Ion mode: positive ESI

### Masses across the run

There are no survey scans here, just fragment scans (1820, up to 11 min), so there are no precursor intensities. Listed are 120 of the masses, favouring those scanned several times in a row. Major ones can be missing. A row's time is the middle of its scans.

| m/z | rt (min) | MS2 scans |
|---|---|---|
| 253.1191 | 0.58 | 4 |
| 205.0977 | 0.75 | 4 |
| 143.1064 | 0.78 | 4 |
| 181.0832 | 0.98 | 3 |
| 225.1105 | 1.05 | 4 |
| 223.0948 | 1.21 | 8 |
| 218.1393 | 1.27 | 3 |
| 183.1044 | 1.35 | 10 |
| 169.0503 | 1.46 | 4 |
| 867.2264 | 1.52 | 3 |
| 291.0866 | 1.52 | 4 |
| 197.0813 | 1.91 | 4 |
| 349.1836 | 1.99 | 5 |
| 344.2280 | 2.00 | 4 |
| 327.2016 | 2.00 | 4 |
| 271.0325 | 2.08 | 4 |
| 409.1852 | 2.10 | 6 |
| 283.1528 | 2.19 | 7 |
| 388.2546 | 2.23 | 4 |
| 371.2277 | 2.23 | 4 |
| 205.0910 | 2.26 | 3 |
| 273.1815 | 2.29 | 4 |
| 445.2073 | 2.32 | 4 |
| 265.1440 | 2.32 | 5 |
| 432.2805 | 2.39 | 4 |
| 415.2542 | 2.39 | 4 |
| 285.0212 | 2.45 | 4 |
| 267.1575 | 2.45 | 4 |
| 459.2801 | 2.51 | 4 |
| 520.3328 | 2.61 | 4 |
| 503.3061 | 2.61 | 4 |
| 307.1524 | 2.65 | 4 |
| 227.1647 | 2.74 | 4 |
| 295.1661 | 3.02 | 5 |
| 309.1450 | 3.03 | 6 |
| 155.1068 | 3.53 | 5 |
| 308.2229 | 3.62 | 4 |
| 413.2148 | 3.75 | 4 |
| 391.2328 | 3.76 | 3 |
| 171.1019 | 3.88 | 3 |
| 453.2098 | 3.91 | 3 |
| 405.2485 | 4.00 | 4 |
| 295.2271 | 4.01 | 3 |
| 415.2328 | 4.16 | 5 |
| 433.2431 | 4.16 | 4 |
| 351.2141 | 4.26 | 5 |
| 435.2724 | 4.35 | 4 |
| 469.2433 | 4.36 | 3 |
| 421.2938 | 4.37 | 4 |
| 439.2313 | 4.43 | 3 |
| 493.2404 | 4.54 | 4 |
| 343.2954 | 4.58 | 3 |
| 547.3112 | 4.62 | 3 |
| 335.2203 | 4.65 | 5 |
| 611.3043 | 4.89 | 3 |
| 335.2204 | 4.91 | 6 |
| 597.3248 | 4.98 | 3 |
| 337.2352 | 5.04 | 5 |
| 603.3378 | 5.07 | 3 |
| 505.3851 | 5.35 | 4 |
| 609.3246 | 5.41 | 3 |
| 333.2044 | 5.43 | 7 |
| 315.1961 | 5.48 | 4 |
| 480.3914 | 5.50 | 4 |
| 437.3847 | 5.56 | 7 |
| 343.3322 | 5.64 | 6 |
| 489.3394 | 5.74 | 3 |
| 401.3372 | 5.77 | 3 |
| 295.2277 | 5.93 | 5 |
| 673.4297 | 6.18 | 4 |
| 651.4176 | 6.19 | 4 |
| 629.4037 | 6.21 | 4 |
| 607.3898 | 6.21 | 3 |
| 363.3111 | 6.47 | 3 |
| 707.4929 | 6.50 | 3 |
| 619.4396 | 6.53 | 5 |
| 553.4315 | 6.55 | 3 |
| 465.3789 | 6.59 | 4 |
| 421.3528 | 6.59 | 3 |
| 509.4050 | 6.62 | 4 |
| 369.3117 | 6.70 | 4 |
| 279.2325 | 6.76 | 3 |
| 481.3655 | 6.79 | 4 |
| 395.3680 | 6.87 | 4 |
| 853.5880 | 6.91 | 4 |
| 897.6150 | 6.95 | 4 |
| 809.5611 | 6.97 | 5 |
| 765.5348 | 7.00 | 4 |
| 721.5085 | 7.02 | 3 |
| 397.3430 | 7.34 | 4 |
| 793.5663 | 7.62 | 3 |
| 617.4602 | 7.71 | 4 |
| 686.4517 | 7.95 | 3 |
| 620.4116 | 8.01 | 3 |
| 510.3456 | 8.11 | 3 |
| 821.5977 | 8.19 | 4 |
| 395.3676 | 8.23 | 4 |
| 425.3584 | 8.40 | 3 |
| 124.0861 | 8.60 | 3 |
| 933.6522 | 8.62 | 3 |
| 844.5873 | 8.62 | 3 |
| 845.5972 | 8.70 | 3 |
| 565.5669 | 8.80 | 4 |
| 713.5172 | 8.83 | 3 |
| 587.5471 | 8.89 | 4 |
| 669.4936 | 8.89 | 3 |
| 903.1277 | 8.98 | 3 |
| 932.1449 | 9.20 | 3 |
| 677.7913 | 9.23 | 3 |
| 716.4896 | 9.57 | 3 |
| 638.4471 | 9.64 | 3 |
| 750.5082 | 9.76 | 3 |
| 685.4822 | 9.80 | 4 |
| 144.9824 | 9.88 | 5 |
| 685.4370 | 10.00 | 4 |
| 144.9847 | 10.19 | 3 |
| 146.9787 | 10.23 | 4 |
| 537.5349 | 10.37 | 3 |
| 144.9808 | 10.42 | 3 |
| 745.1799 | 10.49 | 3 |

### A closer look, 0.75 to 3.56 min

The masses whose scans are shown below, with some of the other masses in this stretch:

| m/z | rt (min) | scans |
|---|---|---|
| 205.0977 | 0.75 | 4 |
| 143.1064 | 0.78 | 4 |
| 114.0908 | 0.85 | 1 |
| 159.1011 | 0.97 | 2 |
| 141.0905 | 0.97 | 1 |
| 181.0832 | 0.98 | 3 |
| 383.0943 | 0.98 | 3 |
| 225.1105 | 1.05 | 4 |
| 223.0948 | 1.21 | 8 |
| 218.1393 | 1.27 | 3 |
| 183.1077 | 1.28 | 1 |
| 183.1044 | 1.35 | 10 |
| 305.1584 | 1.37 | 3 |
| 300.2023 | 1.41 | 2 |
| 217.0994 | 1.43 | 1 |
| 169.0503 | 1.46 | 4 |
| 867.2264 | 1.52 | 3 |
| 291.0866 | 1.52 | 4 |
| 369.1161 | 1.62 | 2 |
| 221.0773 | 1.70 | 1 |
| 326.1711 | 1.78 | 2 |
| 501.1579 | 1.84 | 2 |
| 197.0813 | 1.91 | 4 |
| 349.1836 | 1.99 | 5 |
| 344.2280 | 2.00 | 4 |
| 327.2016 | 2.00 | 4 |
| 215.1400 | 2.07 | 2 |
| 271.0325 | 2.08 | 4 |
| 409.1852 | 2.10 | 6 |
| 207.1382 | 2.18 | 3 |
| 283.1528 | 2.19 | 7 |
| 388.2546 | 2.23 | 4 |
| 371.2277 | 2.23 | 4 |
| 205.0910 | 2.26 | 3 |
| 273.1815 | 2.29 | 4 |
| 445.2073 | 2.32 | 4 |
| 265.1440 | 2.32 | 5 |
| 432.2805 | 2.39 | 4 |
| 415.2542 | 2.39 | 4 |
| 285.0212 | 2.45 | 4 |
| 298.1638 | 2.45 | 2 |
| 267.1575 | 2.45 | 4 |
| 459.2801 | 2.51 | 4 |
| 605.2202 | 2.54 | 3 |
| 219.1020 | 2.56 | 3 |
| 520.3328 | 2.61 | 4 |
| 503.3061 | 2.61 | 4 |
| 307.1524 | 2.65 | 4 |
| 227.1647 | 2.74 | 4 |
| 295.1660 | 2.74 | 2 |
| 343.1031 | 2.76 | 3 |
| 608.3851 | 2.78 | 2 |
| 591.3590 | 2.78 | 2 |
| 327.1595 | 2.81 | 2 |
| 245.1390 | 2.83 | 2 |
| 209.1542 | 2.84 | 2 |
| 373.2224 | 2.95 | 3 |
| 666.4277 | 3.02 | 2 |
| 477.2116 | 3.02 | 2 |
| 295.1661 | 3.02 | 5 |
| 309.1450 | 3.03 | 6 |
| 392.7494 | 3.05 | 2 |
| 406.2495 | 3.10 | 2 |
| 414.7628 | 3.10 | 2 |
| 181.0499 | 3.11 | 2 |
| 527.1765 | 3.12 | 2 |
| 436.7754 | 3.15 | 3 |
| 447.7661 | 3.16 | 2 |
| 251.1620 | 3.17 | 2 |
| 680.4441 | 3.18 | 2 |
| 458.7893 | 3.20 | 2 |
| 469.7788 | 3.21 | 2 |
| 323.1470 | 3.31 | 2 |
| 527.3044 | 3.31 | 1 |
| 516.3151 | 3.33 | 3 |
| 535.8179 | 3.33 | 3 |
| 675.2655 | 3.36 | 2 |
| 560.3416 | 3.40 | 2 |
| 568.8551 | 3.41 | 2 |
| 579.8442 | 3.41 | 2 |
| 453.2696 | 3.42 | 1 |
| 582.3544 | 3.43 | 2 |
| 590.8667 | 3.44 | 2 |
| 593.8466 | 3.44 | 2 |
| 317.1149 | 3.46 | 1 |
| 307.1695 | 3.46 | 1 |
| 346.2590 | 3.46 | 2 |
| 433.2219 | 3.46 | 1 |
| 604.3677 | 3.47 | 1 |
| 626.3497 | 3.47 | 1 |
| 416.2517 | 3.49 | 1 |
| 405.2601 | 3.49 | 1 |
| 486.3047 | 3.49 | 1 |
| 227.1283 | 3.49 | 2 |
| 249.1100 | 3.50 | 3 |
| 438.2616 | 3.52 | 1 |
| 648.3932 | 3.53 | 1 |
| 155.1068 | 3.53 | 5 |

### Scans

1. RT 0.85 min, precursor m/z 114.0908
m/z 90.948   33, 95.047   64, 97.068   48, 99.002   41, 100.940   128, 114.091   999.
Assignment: Composition C6H12NO+; not identified further. This scan alone may not settle the call.

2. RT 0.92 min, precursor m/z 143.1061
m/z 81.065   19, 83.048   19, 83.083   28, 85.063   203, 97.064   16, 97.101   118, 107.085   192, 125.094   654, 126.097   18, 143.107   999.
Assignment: Tentative composition C8H15O2+. This scan alone may not settle the call.

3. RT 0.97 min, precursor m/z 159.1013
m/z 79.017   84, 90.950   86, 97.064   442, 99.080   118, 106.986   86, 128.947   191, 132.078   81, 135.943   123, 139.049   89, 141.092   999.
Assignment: Likely formula C8H14O3 ([M+H]+, ion C8H15O3+). This scan alone may not settle the call. (p = 0.91).
Fragment ions:
99.080 C6H11O+ loss of C2H4O2
141.092 C8H13O2+ loss of H2O

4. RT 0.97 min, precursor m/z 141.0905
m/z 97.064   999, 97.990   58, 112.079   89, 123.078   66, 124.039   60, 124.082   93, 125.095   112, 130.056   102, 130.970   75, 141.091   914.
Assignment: Elutes with scan 3, and the two masses fit one molecule, C8H14O3, as [M+H]+ there and [M+H-H2O]+ here. So this ion is probably C8H13O2+.

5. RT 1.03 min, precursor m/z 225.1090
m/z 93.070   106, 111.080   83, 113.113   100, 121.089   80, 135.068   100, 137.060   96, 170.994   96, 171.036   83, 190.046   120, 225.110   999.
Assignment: Tentative composition C10H18NaO4+. This scan alone may not settle the call.

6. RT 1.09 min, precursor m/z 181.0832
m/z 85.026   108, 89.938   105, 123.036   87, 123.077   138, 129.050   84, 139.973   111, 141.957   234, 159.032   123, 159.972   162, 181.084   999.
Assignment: Appears at about the same time as scan 3, and together they fit one molecule, C8H14O3, as [M+H]+ there and [M+Na]+ here. That would make the ion C8H14NaO3+.

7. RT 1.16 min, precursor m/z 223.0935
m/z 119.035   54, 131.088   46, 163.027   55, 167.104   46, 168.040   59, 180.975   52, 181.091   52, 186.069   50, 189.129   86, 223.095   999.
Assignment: Tentative composition C10H16NaO4+. This scan alone may not settle the call.

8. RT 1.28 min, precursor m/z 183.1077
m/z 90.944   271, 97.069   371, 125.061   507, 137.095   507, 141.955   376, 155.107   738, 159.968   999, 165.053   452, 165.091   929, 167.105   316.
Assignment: No confident formula. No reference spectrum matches.

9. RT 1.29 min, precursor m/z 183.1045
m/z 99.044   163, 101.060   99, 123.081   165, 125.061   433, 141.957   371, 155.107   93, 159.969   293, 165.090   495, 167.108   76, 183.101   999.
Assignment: No confident formula. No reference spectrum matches.

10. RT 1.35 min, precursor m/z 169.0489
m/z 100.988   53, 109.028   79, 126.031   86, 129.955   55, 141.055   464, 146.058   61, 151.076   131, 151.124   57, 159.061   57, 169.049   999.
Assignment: Tentative composition C8H9O4+. (p = 0.84).
Ranked candidates for C8H8O4 [M+H]+:
0.10 2,6-Dimethoxyquinone, COC1=CC(=O)C=C(OC)C1=O
0.90 none of these
Fragment ions:
100.988 C3HO4+ loss of C5H8
109.028 C6H5O2+ loss of C2H4O2
126.031 C6H6O3+•
141.055 C7H9O3+ loss of CO
169.049 precursor

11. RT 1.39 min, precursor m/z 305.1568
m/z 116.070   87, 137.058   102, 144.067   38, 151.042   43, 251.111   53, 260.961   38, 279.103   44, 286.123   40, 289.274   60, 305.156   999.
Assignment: Tentative composition C12H26NaO7+. This ion alone may not settle the call.

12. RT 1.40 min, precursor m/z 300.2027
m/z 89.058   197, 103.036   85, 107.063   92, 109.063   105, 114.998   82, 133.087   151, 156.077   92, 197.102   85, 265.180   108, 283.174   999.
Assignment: [M+NH4]+ of C12H26O7; best candidate, uncertain: Hexaethylene glycol, OCCOCCOCCOCCOCCOCCO. This scan alone may not settle the call. (p = 0.52).
Ranked candidates for C12H26O7 [M+NH4]+:
0.52 Hexaethylene glycol, OCCOCCOCCOCCOCCOCCO
0.48 none of these
Fragment ions:
197.102 C7H17O6+ loss of C5H13NO
283.174 C12H27O7+ loss of NH3

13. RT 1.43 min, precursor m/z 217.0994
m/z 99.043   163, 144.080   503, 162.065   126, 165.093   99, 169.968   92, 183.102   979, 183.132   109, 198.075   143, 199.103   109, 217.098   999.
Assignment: No confident formula. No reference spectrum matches.

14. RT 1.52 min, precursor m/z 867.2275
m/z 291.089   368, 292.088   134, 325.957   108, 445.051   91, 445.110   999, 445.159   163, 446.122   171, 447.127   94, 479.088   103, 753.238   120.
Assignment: Tentative composition C40H44NaO20+. This scan alone may not settle the call. (p = 0.81).
Fragment ions:
292.088 C22H12O+•
445.110 C20H22NaO10+
445.159 C34H21O+
446.122 C22H22O10+•

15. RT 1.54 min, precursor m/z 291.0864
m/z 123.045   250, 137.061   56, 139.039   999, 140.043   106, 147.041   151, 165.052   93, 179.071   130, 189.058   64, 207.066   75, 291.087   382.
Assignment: Likely epicatechin, Oc1cc(O)c2c(c1)OC(c1ccc(O)c(O)c1)C(O)C2 (C15H14O6, [M+H]+). (p = 0.80).
Ranked candidates for C15H14O6 [M+H]+:
0.80 epicatechin, Oc1cc(O)c2c(c1)OC(c1ccc(O)c(O)c1)C(O)C2
0.20 none of these
Fragment ions:
123.045 C7H7O2+ loss of C8H8O4
137.061 C8H9O2+ loss of C7H6O4
139.039 C7H7O3+ loss of C8H8O3
179.071 C10H11O3+ loss of C5H4O3
207.066 C11H11O4+ loss of C4H4O2
291.087 precursor

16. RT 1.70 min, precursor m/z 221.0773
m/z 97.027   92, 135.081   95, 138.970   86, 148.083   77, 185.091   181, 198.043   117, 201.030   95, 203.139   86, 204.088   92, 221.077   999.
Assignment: Tentative composition C10H14NaO4+. This scan alone may not settle the call.

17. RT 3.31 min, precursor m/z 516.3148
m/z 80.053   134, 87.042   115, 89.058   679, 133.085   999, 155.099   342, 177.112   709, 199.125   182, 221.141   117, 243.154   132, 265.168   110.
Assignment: Tentative composition C26H46NO9+. This scan alone may not settle the call.

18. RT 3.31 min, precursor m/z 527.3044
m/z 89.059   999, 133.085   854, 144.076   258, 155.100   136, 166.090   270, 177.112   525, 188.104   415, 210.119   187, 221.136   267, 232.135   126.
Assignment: Tentative composition C24H47O12+. This scan alone may not settle the call.

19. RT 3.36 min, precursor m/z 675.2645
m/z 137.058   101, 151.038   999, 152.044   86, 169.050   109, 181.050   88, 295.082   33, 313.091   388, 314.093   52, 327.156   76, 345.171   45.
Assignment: [M+H]+ of C34H42O14; a weak lead is COc1cc(CC(CO)C(CO)Cc2ccc(OC3OC(COC(=O)c4ccc(O)c(OC)c4)C(O)C(O)C3O)c(OC)c2)ccc1O or something close to it. (p = 0.52).
Ranked candidates for C34H42O14 [M+H]+:
0.41 COc1cc(CC(CO)C(CO)Cc2ccc(OC3OC(COC(=O)c4ccc(O)c(OC)c4)C(O)C(O)C3O)c(OC)c2)ccc1O
0.59 none of these
Fragment ions:
151.038 C8H7O3+
169.050 C8H9O4+
181.050 C9H9O4+
313.091 C14H17O8+
345.171 C20H25O5+

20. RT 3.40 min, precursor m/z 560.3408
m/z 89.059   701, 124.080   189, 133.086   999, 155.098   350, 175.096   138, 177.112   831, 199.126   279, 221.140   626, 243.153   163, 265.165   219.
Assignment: Tentative composition C28H50NO10+. This scan alone may not settle the call.

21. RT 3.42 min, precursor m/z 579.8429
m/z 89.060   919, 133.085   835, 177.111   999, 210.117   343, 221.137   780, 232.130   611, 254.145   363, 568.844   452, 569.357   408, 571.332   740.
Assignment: By mass alone: 89.060 C4H9O2+. Often a marker: 89.060 (polyethylene glycol unit); isomers are possible. No confident formula. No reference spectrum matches.

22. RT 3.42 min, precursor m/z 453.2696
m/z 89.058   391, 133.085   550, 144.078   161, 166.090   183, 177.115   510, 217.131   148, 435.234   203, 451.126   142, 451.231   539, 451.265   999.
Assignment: Tentative composition C21H41O10+. This scan alone may not settle the call.

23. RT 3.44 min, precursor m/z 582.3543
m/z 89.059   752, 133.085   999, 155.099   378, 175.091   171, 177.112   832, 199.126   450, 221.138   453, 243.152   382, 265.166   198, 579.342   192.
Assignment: By mass alone: 89.059 C4H9O2+. Often a marker: 89.059 (polyethylene glycol unit); isomers are possible. No confident formula. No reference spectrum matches.

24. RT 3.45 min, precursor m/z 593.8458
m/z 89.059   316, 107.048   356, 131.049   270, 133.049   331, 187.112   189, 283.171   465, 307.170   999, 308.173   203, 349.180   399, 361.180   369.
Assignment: No confident formula. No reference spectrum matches.

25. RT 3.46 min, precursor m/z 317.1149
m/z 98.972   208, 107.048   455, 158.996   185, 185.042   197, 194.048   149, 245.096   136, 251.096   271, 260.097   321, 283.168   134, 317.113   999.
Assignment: No confident formula. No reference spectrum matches.

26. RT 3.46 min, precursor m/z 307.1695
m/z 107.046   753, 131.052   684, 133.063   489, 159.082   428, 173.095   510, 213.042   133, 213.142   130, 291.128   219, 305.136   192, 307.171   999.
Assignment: Tentative composition C21H23O2+. This scan alone may not settle the call. Much of the strong signal is not assigned to this ion.

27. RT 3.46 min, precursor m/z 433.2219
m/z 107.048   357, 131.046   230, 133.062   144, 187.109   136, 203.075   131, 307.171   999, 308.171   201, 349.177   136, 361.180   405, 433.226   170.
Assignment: Likely formula C24H32O7 ([M+H]+, ion C24H33O7+). This scan alone may not settle the call. (p = 0.77).
Fragment ions:
107.048 C7H7O+
307.171 C21H23O2+
361.180 C24H25O3+
433.226 precursor

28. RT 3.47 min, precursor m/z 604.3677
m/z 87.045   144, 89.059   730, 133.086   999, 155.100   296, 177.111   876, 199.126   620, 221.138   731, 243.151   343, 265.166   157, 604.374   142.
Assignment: Composition C30H54NO11+; not identified further. This scan alone may not settle the call. (p = 0.90).
Fragment ions:
87.045 C4H7O2+
89.059 C4H9O2+
133.086 C6H13O3+
177.111 C8H17O4+
221.138 C10H21O5+
265.166 C12H25O6+
604.374 precursor

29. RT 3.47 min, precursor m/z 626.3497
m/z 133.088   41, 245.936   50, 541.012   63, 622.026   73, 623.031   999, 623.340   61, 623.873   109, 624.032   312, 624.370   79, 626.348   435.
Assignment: Tentative composition C30H53NNaO11+. This ion alone may not settle the call. Much of the strong signal is not assigned to this ion.

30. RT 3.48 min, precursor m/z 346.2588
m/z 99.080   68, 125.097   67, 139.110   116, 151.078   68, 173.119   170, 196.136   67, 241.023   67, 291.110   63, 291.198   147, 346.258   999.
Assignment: Tentative composition C18H36NO5+. This scan alone may not settle the call.

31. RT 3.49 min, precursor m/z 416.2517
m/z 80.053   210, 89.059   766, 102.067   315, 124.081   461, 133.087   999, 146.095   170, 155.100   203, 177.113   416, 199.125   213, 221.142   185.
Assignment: By mass alone: 133.087 C6H13O3+. Often a marker: 133.087 (polyethylene glycol unit); isomers are possible. No confident formula. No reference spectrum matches.

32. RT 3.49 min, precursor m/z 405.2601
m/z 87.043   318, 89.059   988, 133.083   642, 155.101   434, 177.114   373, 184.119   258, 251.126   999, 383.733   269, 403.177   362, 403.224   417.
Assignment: Tentative composition C22H38NaO5+. This scan alone may not settle the call. Much of the strong signal is not assigned to this ion.

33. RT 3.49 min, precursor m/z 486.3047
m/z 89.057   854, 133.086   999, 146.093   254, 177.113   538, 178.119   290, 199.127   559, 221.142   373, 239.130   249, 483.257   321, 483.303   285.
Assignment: Tentative composition C25H44NO8+. This scan alone may not settle the call.

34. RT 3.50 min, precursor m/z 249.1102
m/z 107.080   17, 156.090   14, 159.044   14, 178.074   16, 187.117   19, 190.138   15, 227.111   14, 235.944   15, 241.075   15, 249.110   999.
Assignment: Tentative composition C12H18NaO4+. This scan alone may not settle the call.

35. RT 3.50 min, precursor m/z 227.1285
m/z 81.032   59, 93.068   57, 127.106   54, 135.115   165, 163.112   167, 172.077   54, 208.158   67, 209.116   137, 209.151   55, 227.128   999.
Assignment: Neutral losses: CH2O2 + H2O to 163.112. By mass alone: 163.112 C11H15O+. No confident formula. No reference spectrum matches.

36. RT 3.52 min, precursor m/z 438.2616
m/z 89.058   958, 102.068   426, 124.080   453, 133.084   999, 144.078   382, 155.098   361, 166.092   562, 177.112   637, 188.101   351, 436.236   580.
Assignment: No confident formula. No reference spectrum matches.

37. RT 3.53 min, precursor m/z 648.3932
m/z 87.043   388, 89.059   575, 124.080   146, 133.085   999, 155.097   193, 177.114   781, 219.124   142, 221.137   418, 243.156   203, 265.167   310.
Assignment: Tentative composition C32H58NO12+. This scan alone may not settle the call.

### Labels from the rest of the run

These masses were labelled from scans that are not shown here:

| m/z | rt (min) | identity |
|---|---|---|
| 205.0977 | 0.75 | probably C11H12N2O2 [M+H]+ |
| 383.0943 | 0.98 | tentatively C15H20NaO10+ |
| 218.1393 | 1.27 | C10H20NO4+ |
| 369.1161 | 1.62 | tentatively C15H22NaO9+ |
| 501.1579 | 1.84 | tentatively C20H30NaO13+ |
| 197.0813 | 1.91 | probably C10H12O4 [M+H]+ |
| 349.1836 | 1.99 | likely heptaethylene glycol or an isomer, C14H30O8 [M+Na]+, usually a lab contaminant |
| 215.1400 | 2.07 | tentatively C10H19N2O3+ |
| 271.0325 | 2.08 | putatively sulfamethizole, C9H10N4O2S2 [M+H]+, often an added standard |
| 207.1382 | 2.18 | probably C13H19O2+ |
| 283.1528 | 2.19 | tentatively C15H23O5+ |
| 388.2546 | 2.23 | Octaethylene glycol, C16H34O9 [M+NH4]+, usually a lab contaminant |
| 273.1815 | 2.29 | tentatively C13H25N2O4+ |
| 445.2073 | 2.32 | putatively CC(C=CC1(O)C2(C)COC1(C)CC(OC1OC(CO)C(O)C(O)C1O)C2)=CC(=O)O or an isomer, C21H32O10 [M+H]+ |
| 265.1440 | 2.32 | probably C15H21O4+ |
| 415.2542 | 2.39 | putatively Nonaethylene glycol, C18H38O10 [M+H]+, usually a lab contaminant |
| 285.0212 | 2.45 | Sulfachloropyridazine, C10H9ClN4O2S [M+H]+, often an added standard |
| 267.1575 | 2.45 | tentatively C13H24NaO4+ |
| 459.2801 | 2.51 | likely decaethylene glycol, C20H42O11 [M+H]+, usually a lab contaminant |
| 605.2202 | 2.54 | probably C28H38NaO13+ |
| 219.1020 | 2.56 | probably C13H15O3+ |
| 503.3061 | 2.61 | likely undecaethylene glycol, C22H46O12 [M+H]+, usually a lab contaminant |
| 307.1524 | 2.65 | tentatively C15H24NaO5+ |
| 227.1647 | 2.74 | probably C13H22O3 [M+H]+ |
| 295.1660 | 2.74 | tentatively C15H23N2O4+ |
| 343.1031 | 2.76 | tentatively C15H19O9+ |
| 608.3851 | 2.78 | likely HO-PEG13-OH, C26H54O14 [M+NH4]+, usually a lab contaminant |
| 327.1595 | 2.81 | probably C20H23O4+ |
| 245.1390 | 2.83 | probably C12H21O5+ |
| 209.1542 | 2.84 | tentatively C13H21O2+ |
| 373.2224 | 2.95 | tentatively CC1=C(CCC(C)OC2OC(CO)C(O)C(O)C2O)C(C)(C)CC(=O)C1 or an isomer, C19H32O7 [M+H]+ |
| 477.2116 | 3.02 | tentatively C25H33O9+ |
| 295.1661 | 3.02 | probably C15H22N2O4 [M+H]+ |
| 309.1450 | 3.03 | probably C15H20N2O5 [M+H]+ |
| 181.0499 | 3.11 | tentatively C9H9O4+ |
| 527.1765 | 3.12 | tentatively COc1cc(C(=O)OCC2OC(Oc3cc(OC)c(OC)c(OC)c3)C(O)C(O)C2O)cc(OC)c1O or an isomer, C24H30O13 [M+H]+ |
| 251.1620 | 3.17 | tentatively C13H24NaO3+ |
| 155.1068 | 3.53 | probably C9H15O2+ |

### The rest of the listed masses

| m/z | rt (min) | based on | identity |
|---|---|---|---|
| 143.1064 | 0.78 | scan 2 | tentatively C8H15O2+ |
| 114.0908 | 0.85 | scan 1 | probably C6H12NO+ |
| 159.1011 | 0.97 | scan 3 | probably C8H14O3 [M+H]+ |
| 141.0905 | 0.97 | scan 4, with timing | probably [M+H-H2O]+ of the molecule that gives 159.1011 (C8H14O3) |
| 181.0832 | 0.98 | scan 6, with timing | probably [M+Na]+ of the molecule that gives 159.1011 (C8H14O3) |
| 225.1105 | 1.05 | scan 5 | tentatively C10H18NaO4+ |
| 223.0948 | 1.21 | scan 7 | tentatively C10H16NaO4+ |
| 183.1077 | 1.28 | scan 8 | unknown |
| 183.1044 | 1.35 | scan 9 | unknown |
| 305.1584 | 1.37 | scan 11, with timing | probably [M+Na]+ of the molecule that gives 300.2023 (tentatively Hexaethylene glycol), usually a lab contaminant |
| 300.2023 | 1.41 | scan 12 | tentatively Hexaethylene glycol, C12H26O7 [M+NH4]+, usually a lab contaminant |
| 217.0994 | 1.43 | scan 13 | unknown |
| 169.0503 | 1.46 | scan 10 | tentatively C8H9O4+ |
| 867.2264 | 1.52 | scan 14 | tentatively C40H44NaO20+ |
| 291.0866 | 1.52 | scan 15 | likely epicatechin, C15H14O6 [M+H]+ |
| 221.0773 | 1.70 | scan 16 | tentatively C10H14NaO4+ |
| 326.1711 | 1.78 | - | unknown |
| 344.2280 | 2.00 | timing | probably [M+NH4]+ of the molecule that gives 349.1836 (likely heptaethylene glycol or an isomer), usually a lab contaminant |
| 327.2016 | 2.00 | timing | probably [M+H]+ of the molecule that gives 349.1836 (likely heptaethylene glycol or an isomer), usually a lab contaminant |
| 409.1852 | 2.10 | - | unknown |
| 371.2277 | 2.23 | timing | probably [M+H]+ of the molecule that gives 388.2546 (Octaethylene glycol), usually a lab contaminant |
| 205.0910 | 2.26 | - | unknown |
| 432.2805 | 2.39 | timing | probably [M+NH4]+ of the molecule that gives 415.2542 (putatively Nonaethylene glycol), usually a lab contaminant |
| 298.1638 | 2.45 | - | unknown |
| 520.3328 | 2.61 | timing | probably [M+NH4]+ of the molecule that gives 503.3061 (likely undecaethylene glycol), usually a lab contaminant |
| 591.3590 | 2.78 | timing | probably [M+H]+ of the molecule that gives 608.3851 (likely HO-PEG13-OH), usually a lab contaminant |
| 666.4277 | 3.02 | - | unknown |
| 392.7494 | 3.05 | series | probably a PEG-type polymer or detergent, one of a series 44.026 Da apart in neutral mass |
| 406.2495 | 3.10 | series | probably a PEG-type polymer or detergent, one of a series 44.026 Da apart in neutral mass |
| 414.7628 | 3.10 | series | probably a PEG-type polymer or detergent, one of a series 44.026 Da apart in neutral mass |
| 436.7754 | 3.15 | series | probably a PEG-type polymer or detergent, one of a series 44.026 Da apart in neutral mass |
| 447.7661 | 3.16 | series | probably a PEG-type polymer or detergent, one of a series 44.026 Da apart in neutral mass |
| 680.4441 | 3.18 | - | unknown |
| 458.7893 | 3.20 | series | probably a PEG-type polymer or detergent, one of a series 44.026 Da apart in neutral mass |
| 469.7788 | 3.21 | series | probably a PEG-type polymer or detergent, one of a series 44.026 Da apart in neutral mass |
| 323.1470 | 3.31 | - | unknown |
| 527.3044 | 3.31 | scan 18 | tentatively C24H47O12+ |
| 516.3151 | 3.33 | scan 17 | tentatively C26H46NO9+, in a PEG-type series, so probably a contaminant |
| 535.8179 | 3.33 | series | probably a PEG-type polymer or detergent, one of a series 44.026 Da apart in neutral mass |
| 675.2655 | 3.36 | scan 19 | tentatively COc1cc(CC(CO)C(CO)Cc2ccc(OC3OC(COC(=O)c4ccc(O)c(OC)c4)C(O)C(O)C3O)c(OC)c2)ccc1O or an isomer, C34H42O14 [M+H]+ |
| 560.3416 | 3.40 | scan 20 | tentatively C28H50NO10+, in a PEG-type series, so probably a contaminant |
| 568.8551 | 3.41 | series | probably a PEG-type polymer or detergent, one of a series 44.026 Da apart in neutral mass |
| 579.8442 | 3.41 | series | probably a PEG-type polymer or detergent, one of a series 44.026 Da apart in neutral mass |
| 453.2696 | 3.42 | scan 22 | tentatively C21H41O10+ |
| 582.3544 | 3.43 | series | probably a PEG-type polymer or detergent, one of a series 44.026 Da apart in neutral mass |
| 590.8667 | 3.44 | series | probably a PEG-type polymer or detergent, one of a series 44.026 Da apart in neutral mass |
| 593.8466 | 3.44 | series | probably a PEG-type polymer or detergent, one of a series 44.026 Da apart in neutral mass |
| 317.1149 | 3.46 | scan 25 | unknown |
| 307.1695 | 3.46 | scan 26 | tentatively C21H23O2+ (the spectrum may be mixed) |
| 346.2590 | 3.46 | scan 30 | tentatively C18H36NO5+ |
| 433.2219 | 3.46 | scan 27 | probably C24H32O7 [M+H]+ |
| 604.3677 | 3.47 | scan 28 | probably C30H54NO11+, in a PEG-type series, so probably a contaminant |
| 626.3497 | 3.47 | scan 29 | tentatively C30H53NNaO11+ (the spectrum may be mixed) |
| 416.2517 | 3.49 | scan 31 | unknown |
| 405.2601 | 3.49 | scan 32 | tentatively C22H38NaO5+ (the spectrum may be mixed) |
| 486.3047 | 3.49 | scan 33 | tentatively C25H44NO8+ |
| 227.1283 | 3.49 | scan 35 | unknown |
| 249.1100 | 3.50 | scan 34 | tentatively C12H18NaO4+ |
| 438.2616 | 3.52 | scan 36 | unknown |
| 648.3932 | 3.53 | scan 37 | tentatively C32H58NO12+, in a PEG-type series, so probably a contaminant |

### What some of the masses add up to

- At 0.97 min, 3 masses probably come from one molecule, C8H14O3: 159.1011 [M+H]+, 181.0832 [M+Na]+ and 141.0905 [M+H-H2O]+.
- At 1.41 min, 2 masses probably come from one molecule, tentatively Hexaethylene glycol (C12H26O7), usually a lab contaminant: 300.2023 [M+NH4]+ and 305.1584 [M+Na]+.
- At 1.99 min, 3 masses probably come from one molecule, likely heptaethylene glycol or an isomer (C14H30O8), usually a lab contaminant: 349.1836 [M+Na]+, 327.2016 [M+H]+ and 344.2280 [M+NH4]+.
- At 2.23 min, 2 masses probably come from one molecule, Octaethylene glycol (C16H34O9), usually a lab contaminant: 388.2546 [M+NH4]+ and 371.2277 [M+H]+.
- At 2.39 min, 2 masses probably come from one molecule, putatively Nonaethylene glycol (C18H38O10), usually a lab contaminant: 415.2542 [M+H]+ and 432.2805 [M+NH4]+.
- At 2.61 min, 2 masses probably come from one molecule, likely undecaethylene glycol (C22H46O12), usually a lab contaminant: 503.3061 [M+H]+ and 520.3328 [M+NH4]+.
- At 2.78 min, 2 masses probably come from one molecule, likely HO-PEG13-OH (C26H54O14), usually a lab contaminant: 608.3851 [M+NH4]+ and 591.3590 [M+H]+.